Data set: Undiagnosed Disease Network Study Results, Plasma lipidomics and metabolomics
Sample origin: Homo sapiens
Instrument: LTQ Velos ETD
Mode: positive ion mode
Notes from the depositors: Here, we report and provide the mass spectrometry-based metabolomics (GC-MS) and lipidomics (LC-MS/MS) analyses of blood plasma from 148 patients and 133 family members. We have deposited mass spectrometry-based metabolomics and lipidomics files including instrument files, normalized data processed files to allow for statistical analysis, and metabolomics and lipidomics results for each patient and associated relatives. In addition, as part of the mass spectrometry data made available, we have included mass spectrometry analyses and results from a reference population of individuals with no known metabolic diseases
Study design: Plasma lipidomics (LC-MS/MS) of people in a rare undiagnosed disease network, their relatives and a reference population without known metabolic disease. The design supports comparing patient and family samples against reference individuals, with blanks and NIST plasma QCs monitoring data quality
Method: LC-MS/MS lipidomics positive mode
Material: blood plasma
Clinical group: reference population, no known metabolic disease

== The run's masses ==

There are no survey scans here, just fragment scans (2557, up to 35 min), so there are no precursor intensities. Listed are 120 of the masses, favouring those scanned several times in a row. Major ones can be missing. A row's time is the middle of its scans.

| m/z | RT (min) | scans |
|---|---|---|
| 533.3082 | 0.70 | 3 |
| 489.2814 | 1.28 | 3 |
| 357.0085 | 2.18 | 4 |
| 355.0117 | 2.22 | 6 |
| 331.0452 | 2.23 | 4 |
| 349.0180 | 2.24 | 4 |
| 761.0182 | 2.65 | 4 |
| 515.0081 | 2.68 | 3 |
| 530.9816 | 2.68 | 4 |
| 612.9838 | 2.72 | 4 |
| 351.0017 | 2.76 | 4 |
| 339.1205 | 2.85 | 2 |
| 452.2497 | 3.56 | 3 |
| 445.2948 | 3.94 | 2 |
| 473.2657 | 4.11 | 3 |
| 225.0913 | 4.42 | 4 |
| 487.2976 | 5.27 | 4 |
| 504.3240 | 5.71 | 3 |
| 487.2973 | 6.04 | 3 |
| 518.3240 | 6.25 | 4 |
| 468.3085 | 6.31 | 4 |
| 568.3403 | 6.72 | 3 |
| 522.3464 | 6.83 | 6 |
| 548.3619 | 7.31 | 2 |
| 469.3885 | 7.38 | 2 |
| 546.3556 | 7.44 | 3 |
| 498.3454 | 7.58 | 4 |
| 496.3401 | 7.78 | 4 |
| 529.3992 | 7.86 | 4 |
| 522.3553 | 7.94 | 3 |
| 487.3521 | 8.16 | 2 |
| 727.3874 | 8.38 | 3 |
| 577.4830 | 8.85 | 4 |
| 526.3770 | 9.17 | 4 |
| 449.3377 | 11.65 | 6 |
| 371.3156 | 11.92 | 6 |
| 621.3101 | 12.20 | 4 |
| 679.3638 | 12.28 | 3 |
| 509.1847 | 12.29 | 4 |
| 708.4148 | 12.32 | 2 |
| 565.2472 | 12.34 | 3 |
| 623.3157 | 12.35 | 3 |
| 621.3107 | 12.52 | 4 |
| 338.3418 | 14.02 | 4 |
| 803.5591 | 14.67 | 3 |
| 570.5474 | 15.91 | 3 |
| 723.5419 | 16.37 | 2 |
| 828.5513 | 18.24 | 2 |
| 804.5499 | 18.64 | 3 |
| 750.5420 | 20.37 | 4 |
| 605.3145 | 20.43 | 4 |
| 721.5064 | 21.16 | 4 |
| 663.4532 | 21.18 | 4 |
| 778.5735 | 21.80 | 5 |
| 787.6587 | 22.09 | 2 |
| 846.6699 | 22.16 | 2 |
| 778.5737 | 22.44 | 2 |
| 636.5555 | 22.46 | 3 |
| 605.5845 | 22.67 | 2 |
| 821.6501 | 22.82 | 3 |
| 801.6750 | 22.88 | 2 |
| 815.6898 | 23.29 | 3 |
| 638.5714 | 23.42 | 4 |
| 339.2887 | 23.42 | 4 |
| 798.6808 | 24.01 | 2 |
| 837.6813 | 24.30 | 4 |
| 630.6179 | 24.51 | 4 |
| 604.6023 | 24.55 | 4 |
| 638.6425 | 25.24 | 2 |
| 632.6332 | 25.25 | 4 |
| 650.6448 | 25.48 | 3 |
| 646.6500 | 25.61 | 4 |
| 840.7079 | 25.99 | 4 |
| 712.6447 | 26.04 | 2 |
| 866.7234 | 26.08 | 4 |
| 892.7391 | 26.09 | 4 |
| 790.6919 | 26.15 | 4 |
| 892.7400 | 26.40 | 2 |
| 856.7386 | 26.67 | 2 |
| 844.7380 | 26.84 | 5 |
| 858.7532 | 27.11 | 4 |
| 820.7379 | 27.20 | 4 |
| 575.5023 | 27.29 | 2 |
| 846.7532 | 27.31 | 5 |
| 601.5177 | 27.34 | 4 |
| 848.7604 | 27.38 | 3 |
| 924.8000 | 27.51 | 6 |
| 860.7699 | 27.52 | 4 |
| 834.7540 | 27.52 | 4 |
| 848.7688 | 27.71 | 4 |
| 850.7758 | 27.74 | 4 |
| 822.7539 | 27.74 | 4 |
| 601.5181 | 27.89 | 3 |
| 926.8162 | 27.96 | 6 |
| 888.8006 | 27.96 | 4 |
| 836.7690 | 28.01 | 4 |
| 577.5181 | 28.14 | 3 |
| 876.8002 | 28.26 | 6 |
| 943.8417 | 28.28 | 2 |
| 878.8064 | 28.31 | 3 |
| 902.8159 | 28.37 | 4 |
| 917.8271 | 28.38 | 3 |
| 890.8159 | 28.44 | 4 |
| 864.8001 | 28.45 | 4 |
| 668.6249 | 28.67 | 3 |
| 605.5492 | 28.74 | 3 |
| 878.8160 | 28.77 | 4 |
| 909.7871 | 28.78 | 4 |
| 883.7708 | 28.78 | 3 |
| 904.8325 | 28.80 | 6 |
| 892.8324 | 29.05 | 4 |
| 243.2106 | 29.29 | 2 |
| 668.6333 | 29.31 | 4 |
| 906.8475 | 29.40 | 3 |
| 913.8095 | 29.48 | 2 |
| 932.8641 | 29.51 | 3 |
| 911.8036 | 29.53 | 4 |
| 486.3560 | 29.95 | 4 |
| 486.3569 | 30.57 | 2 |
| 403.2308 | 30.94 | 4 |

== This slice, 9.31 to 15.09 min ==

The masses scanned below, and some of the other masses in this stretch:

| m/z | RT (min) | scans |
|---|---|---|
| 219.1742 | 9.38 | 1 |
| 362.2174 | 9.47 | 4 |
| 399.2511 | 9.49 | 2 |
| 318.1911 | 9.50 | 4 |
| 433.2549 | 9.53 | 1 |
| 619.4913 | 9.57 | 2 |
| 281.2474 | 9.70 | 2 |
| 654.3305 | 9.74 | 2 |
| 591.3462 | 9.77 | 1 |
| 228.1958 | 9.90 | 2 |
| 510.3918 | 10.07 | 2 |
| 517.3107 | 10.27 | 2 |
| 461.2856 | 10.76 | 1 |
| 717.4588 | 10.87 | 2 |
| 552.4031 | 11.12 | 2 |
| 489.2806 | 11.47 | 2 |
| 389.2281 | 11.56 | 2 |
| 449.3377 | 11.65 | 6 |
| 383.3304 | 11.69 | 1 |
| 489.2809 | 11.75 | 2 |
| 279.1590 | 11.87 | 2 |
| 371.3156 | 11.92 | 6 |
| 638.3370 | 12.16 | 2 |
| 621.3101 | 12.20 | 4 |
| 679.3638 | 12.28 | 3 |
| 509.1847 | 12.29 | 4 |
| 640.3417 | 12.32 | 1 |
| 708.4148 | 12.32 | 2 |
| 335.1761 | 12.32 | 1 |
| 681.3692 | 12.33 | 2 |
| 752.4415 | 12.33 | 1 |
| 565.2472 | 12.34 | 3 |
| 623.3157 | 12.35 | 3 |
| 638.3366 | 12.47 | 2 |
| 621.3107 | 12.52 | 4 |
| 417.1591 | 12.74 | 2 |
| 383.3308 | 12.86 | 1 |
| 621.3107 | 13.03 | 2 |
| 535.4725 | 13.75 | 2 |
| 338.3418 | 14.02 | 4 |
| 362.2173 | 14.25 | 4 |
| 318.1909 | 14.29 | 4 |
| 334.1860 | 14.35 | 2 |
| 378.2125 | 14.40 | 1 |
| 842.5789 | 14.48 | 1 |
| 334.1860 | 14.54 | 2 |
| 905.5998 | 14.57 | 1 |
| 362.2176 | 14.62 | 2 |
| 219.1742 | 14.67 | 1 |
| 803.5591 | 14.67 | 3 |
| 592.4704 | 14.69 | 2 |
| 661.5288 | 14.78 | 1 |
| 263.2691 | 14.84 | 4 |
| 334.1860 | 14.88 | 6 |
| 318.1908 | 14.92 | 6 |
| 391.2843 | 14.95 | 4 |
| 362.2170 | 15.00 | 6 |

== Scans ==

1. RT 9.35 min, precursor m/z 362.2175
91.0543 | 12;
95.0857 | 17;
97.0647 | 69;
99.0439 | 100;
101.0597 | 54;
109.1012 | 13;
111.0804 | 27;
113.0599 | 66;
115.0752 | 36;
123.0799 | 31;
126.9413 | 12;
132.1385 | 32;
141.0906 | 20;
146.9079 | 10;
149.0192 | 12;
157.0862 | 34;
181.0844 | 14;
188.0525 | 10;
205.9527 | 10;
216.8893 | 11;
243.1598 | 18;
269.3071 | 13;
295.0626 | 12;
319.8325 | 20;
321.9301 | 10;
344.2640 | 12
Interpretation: Composition C17H32NO7+; not identified further. Confidence 0.97.
Annotated peaks:
  91.0543 = C7H7+
  95.0857 = C7H11+
  97.0647 = C6H9O+
  99.0439 = C5H7O2+
  101.0597 = C5H9O2+
  109.1012 = C8H13+
  111.0804 = C7H11O+
  113.0599 = C6H9O2+
  115.0752 = C6H11O2+
  123.0799 = C8H11O+
  141.0906 = C8H13O2+
  157.0862 = C8H13O3+
  243.1598 = C13H23O4+

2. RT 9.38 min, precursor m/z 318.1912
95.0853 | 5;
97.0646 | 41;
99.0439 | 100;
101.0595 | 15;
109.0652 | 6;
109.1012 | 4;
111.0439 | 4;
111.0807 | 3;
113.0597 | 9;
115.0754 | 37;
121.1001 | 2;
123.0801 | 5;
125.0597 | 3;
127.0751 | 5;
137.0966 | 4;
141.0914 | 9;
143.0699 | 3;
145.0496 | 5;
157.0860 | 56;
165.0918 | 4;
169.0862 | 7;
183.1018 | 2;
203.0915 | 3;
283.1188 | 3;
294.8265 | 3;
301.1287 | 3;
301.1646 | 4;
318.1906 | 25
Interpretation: Composition C15H28NO6+; not identified further. Confidence 0.99.
Annotated peaks:
  95.0853 = C7H11+
  97.0646 = C6H9O+
  99.0439 = C5H7O2+
  101.0595 = C5H9O2+
  109.0652 = C7H9O+
  113.0597 = C6H9O2+
  115.0754 = C6H11O2+
  123.0801 = C8H11O+
  127.0751 = C7H11O2+
  141.0914 = C8H13O2+
  145.0496 = C6H9O4+
  157.0860 = C8H13O3+
  165.0918 = C10H13O2+
  169.0862 = C9H13O3+
  318.1906 = C15H28NO6+ (precursor)

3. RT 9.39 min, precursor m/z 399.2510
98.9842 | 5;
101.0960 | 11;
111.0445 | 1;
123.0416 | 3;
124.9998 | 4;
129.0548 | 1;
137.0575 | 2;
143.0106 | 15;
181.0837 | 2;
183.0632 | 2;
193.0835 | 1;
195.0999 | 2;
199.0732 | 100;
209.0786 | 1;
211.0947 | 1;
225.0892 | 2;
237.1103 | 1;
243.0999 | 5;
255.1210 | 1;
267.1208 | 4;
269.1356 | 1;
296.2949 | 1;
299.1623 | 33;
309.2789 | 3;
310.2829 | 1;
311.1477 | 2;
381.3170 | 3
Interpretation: Formula C18H39O7P, ion [M+H]+. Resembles Tri(butoxyethyl)phosphate (CCCCOCCOP(=O)(OCCOCCCC)OCCOCCCC) but not peak for peak; possibly an isomer. Belongs to Organic acids and derivatives > Organic phosphoric acids and derivatives.
Annotated peaks:
  98.9842 = H4O4P+
  101.0960 = C6H13O+
  124.9998 = C2H6O4P+
  143.0106 = C2H8O5P+
  199.0732 = C6H16O5P+
  225.0892 = C8H18O5P+
  243.0999 = C8H20O6P+
  299.1623 = C12H28O6P+

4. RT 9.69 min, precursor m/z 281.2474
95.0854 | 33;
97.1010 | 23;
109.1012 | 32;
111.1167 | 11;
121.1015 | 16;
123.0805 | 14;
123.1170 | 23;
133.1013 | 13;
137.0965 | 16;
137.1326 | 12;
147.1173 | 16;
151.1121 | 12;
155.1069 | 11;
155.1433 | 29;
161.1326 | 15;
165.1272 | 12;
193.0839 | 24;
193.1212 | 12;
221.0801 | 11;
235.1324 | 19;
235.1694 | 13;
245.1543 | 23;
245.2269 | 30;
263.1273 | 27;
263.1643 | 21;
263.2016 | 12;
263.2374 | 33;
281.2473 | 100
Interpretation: Composition C18H33O2+; not identified further. Confidence 1.00.
Annotated peaks:
  95.0854 = C7H11+
  97.1010 = C7H13+
  109.1012 = C8H13+
  111.1167 = C8H15+
  121.1015 = C9H13+
  123.0805 = C8H11O+
  123.1170 = C9H15+
  133.1013 = C10H13+
  137.0965 = C9H13O+
  137.1326 = C10H17+
  147.1173 = C11H15+
  151.1121 = C10H15O+
  155.1069 = C9H15O2+
  155.1433 = C10H19O+
  165.1272 = C11H17O+
  245.2269 = C18H29+
  263.2374 = C18H31O+
  281.2473 = C18H33O2+ (precursor)

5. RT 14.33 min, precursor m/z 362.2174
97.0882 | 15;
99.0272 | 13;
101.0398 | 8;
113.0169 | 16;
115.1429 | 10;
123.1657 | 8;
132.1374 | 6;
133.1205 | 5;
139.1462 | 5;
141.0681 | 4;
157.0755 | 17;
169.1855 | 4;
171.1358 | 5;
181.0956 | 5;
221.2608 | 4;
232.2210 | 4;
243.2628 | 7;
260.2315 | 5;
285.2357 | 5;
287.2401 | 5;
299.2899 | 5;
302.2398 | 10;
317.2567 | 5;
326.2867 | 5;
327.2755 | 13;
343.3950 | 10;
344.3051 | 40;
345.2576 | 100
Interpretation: Composition C17H32NO7+; not identified further. This scan alone may not settle the call.

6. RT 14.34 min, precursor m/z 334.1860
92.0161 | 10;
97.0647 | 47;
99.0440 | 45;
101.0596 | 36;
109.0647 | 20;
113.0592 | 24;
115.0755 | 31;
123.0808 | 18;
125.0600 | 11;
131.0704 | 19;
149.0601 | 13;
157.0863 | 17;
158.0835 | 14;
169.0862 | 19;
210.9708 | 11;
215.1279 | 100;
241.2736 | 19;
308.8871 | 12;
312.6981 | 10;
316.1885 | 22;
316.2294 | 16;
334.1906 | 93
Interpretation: Tentative composition C15H28NO7+. The call may need more than this one scan. Confidence 0.78.
Annotated peaks:
  97.0647 = C6H9O+
  99.0440 = C5H7O2+
  101.0596 = C5H9O2+
  109.0647 = C7H9O+
  113.0592 = C6H9O2+
  115.0755 = C6H11O2+
  123.0808 = C8H11O+
  125.0600 = C7H9O2+
  131.0704 = C6H11O3+
  149.0601 = C9H9O2+
  157.0863 = C8H13O3+
  169.0862 = C9H13O3+
  215.1279 = C11H19O4+

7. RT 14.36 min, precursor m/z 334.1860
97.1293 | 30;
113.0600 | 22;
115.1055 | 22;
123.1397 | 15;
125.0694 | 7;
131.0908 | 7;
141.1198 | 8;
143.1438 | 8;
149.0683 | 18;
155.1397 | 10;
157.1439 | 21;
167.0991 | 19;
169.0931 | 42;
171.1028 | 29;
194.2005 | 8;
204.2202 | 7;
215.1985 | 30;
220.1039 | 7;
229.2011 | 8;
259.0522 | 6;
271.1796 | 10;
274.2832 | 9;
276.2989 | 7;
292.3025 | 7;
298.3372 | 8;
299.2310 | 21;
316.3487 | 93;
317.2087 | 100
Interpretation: By mass alone: 143.1438 C9H19O+, 113.0600 C6H9O2+. No confident formula. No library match.

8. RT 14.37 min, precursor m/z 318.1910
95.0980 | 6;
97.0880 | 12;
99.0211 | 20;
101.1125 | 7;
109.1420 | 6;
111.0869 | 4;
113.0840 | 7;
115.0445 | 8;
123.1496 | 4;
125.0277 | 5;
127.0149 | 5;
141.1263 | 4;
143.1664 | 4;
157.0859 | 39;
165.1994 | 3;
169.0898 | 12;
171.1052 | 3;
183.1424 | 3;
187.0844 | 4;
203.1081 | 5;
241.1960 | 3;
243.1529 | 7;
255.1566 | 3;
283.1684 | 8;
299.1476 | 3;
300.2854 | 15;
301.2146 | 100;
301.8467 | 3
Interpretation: Composition C15H28NO6+; not identified further. This scan alone may not settle the call. Some main peaks are unassigned, so the spectrum may be mixed.

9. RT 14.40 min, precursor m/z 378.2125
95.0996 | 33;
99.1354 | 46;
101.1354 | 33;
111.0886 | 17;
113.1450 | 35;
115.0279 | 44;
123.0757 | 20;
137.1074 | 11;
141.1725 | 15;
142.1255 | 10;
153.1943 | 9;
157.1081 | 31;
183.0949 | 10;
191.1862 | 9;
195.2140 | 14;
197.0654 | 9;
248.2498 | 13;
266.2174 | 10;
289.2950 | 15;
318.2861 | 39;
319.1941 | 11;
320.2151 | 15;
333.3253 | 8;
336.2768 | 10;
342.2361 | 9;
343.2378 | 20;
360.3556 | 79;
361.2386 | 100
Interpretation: By mass alone: 157.1081 C6H13N4O+, 137.1074 C8H13N2+. No confident formula. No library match.

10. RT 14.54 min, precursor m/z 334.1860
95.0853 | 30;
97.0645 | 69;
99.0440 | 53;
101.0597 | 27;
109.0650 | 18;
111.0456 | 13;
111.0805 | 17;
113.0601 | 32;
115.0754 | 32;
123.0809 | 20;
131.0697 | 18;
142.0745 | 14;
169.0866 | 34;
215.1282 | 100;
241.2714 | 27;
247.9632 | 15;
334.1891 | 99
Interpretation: Tentative composition C15H28NO7+. The call may need more than this one scan. Confidence 0.80.
Annotated peaks:
  95.0853 = C7H11+
  97.0645 = C6H9O+
  99.0440 = C5H7O2+
  101.0597 = C5H9O2+
  109.0650 = C7H9O+
  111.0805 = C7H11O+
  113.0601 = C6H9O2+
  115.0754 = C6H11O2+
  123.0809 = C8H11O+
  131.0697 = C6H11O3+
  169.0866 = C9H13O3+
  215.1282 = C11H19O4+
  334.1891 = C15H28NO7+ (precursor)

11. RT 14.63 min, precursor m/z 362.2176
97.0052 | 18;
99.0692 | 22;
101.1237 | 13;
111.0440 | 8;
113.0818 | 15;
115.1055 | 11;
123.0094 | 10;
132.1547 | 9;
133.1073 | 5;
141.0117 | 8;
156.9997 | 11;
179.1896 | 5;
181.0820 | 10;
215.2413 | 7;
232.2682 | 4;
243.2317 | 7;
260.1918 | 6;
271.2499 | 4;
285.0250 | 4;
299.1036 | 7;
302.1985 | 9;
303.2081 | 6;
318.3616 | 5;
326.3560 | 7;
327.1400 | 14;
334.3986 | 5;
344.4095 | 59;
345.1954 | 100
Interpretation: Composition C17H32NO7+; not identified further. This scan alone may not settle the call.

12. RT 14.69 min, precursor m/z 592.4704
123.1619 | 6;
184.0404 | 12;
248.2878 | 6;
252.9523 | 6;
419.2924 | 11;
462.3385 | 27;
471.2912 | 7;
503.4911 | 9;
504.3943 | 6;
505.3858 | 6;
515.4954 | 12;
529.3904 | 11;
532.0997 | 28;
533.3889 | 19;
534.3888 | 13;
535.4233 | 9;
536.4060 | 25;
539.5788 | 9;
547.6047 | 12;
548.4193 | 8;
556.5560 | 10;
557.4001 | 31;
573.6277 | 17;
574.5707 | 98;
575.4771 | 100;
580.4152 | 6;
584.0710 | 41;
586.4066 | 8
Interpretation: Composition C32H67NO6P+; not identified further. This scan alone may not settle the call.

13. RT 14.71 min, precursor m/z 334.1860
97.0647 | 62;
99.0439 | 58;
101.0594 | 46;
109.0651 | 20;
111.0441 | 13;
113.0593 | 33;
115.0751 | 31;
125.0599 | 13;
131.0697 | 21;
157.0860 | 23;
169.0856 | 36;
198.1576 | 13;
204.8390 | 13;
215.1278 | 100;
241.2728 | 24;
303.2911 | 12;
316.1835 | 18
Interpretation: Tentative composition C15H28NO7+. The call may need more than this one scan. Confidence 0.79.
Annotated peaks:
  97.0647 = C6H9O+
  99.0439 = C5H7O2+
  101.0594 = C5H9O2+
  109.0651 = C7H9O+
  111.0441 = C6H7O2+
  113.0593 = C6H9O2+
  115.0751 = C6H11O2+
  125.0599 = C7H9O2+
  131.0697 = C6H11O3+
  157.0860 = C8H13O3+
  169.0856 = C9H13O3+
  215.1278 = C11H19O4+

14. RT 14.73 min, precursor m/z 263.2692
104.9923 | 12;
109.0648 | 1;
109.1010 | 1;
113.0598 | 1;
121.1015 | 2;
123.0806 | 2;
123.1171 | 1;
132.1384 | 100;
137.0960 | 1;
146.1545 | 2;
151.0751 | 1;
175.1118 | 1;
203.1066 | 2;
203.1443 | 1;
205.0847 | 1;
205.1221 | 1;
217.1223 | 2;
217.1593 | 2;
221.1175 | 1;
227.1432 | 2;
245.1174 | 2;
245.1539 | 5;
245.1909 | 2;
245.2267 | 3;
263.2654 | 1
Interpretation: Tentative composition C14H35N2O2+. Confidence 0.74.
Annotated peaks:
  132.1384 = C7H18NO+

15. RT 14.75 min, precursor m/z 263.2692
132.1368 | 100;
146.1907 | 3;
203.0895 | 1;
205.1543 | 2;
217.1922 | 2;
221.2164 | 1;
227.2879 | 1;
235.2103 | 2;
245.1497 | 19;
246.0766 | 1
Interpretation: Tentative composition C14H35N2O2+. This scan alone may not settle the call.

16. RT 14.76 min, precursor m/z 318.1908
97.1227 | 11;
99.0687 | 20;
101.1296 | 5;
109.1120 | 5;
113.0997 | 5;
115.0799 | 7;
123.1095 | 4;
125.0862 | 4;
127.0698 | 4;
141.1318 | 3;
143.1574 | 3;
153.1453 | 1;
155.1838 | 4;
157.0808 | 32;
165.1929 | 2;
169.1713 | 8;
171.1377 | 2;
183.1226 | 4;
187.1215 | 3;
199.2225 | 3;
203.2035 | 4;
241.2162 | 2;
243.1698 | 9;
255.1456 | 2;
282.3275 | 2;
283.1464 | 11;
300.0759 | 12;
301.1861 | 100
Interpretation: Composition C15H28NO6+; not identified further. This scan alone may not settle the call.

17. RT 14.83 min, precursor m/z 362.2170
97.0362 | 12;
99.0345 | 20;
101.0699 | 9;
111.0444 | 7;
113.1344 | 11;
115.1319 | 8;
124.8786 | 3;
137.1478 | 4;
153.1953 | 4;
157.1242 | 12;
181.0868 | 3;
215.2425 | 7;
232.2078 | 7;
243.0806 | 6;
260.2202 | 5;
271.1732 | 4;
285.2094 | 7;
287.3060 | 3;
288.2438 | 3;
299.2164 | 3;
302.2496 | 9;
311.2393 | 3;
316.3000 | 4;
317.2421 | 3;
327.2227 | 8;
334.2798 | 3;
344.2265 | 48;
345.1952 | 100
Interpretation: Composition C17H32NO7+; not identified further. This scan alone may not settle the call.

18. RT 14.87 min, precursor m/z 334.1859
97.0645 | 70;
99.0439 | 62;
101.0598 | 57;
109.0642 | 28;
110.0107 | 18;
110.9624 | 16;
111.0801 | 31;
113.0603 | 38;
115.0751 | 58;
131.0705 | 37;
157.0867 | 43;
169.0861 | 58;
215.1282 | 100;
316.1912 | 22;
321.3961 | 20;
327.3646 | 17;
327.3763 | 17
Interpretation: Tentative composition C15H28NO7+. The call may need more than this one scan. Confidence 0.80.
Annotated peaks:
  97.0645 = C6H9O+
  99.0439 = C5H7O2+
  101.0598 = C5H9O2+
  109.0642 = C7H9O+
  111.0801 = C7H11O+
  113.0603 = C6H9O2+
  115.0751 = C6H11O2+
  131.0705 = C6H11O3+
  157.0867 = C8H13O3+
  169.0861 = C9H13O3+
  215.1282 = C11H19O4+

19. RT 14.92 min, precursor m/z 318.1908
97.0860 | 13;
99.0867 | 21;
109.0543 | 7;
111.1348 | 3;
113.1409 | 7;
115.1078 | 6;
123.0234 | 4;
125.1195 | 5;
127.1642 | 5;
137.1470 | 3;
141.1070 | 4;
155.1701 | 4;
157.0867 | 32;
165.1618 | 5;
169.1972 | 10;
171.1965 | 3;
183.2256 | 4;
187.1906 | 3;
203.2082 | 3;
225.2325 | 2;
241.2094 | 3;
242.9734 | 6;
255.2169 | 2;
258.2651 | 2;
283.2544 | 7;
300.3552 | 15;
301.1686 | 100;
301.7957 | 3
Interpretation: Composition C15H28NO6+; not identified further. This scan alone may not settle the call.

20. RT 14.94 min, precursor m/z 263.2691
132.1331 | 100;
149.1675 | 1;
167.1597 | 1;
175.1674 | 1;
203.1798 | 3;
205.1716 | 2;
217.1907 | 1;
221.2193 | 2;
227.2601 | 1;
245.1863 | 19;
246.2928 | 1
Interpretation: Tentative composition C14H35N2O2+. This scan alone may not settle the call. Some main peaks are unassigned, so the spectrum may be mixed.

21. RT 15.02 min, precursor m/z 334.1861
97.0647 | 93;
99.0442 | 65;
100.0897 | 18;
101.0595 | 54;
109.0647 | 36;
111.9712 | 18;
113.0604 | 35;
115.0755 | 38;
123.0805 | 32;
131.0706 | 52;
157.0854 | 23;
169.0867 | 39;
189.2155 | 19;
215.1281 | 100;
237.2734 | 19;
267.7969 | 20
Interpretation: Tentative composition C15H28NO7+. The call may need more than this one scan. Confidence 0.79.
Annotated peaks:
  97.0647 = C6H9O+
  99.0442 = C5H7O2+
  101.0595 = C5H9O2+
  109.0647 = C7H9O+
  113.0604 = C6H9O2+
  115.0755 = C6H11O2+
  123.0805 = C8H11O+
  131.0706 = C6H11O3+
  157.0854 = C8H13O3+
  169.0867 = C9H13O3+
  215.1281 = C11H19O4+

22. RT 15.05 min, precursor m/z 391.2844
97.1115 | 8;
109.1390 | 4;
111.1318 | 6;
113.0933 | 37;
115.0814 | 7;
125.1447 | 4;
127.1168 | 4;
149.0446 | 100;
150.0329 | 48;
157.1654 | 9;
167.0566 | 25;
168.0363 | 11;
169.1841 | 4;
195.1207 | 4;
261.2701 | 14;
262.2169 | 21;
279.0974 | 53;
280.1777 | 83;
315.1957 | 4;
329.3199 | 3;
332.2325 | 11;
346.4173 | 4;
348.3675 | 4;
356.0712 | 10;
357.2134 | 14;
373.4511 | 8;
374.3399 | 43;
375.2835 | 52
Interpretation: Tentative composition C24H39O4+. This scan alone may not settle the call. Some main peaks are unassigned, so the spectrum may be mixed.

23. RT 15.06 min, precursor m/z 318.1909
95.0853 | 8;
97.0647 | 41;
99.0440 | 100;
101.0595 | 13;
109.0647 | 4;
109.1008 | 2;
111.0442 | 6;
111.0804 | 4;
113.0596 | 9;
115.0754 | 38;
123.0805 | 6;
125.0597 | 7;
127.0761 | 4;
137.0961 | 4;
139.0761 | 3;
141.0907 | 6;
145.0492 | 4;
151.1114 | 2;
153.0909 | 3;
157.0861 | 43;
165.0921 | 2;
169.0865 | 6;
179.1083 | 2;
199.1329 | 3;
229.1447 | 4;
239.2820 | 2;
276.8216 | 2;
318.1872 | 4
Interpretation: Ion C15H28NO6+, likely [M+NH4]+ of C15H24O6; structure open. Confidence 0.87.
Annotated peaks:
  95.0853 = C7H11+
  97.0647 = C6H9O+
  99.0440 = C5H7O2+
  101.0595 = C5H9O2+
  111.0442 = C6H7O2+
  113.0596 = C6H9O2+
  115.0754 = C6H11O2+
  123.0805 = C8H11O+
  125.0597 = C7H9O2+
  137.0961 = C9H13O+
  141.0907 = C8H13O2+
  145.0492 = C6H9O4+
  157.0861 = C8H13O3+
  169.0865 = C9H13O3+
Chance of each structure for C15H24O6 [M+NH4]+:
  0.11 CC=COC1C(C2COC(C)(C)O2)OC2OC(C)(C)OC21
  0.89 other

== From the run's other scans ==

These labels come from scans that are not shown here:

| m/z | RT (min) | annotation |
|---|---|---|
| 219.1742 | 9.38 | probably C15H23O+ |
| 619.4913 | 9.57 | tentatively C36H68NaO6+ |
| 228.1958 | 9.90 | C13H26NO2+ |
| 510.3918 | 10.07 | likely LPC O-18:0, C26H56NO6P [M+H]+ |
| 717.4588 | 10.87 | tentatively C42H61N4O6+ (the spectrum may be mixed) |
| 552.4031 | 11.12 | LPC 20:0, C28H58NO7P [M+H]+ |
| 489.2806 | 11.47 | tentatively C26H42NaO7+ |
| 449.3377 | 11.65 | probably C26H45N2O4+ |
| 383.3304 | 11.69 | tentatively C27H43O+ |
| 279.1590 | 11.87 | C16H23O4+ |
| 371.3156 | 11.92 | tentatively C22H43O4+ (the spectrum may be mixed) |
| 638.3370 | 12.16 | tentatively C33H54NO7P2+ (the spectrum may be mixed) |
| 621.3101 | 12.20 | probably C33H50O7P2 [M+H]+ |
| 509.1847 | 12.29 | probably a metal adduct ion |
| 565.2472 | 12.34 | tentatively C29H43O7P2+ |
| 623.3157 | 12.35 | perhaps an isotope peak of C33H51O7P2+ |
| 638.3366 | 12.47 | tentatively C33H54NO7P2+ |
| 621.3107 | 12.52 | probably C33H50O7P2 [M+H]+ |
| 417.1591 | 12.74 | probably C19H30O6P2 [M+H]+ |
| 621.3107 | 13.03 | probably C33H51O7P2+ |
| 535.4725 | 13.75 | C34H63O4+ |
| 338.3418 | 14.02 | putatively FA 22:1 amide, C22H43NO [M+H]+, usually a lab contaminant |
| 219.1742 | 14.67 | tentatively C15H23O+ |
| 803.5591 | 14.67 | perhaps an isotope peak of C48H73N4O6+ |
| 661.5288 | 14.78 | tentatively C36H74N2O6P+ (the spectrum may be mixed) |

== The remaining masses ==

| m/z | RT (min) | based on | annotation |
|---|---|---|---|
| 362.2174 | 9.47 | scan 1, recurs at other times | C17H32NO7+ (perhaps background, or a peak's tail) |
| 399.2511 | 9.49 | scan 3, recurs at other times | tentatively Tri(butoxyethyl)phosphate or an isomer, C18H39O7P [M+H]+, usually a lab contaminant (perhaps background, or a peak's tail) |
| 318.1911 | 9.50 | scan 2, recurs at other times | C15H28NO6+ (perhaps background, or a peak's tail) |
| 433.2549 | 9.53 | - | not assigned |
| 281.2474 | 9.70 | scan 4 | C18H33O2+ |
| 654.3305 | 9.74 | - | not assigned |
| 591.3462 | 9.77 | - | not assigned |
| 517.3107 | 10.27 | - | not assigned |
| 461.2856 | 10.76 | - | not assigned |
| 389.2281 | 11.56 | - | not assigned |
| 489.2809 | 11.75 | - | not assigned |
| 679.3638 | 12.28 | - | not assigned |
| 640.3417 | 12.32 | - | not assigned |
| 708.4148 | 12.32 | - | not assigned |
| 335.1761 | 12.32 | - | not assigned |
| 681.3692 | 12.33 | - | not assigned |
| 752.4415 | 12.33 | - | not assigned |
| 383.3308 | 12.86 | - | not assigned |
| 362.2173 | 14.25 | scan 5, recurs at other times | probably C17H32NO7+ (perhaps background, or a peak's tail) |
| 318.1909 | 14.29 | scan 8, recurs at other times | probably C15H28NO6+ (the spectrum may be mixed) (perhaps background, or a peak's tail) |
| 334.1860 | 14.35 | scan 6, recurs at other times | tentatively C15H28NO7+ (perhaps background, or a peak's tail) |
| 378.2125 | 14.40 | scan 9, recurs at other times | not assigned (perhaps background, or a peak's tail) |
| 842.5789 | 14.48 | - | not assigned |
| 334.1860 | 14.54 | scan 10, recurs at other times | tentatively C15H28NO7+ (perhaps background, or a peak's tail) |
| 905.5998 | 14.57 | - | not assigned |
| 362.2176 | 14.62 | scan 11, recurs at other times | probably C17H32NO7+ (perhaps background, or a peak's tail) |
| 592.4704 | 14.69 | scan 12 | probably C32H67NO6P+ |
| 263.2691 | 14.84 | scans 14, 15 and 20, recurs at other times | tentatively C14H35N2O2+ (perhaps background, or a peak's tail) |
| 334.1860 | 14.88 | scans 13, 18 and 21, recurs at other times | tentatively C15H28NO7+ (perhaps background, or a peak's tail) |
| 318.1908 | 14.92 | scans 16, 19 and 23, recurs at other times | probably C15H24O6 [M+NH4]+ (perhaps background, or a peak's tail) |
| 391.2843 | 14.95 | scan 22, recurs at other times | tentatively C24H39O4+ (the spectrum may be mixed) (perhaps background, or a peak's tail) |
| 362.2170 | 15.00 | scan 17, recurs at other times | probably C17H32NO7+ (perhaps background, or a peak's tail) |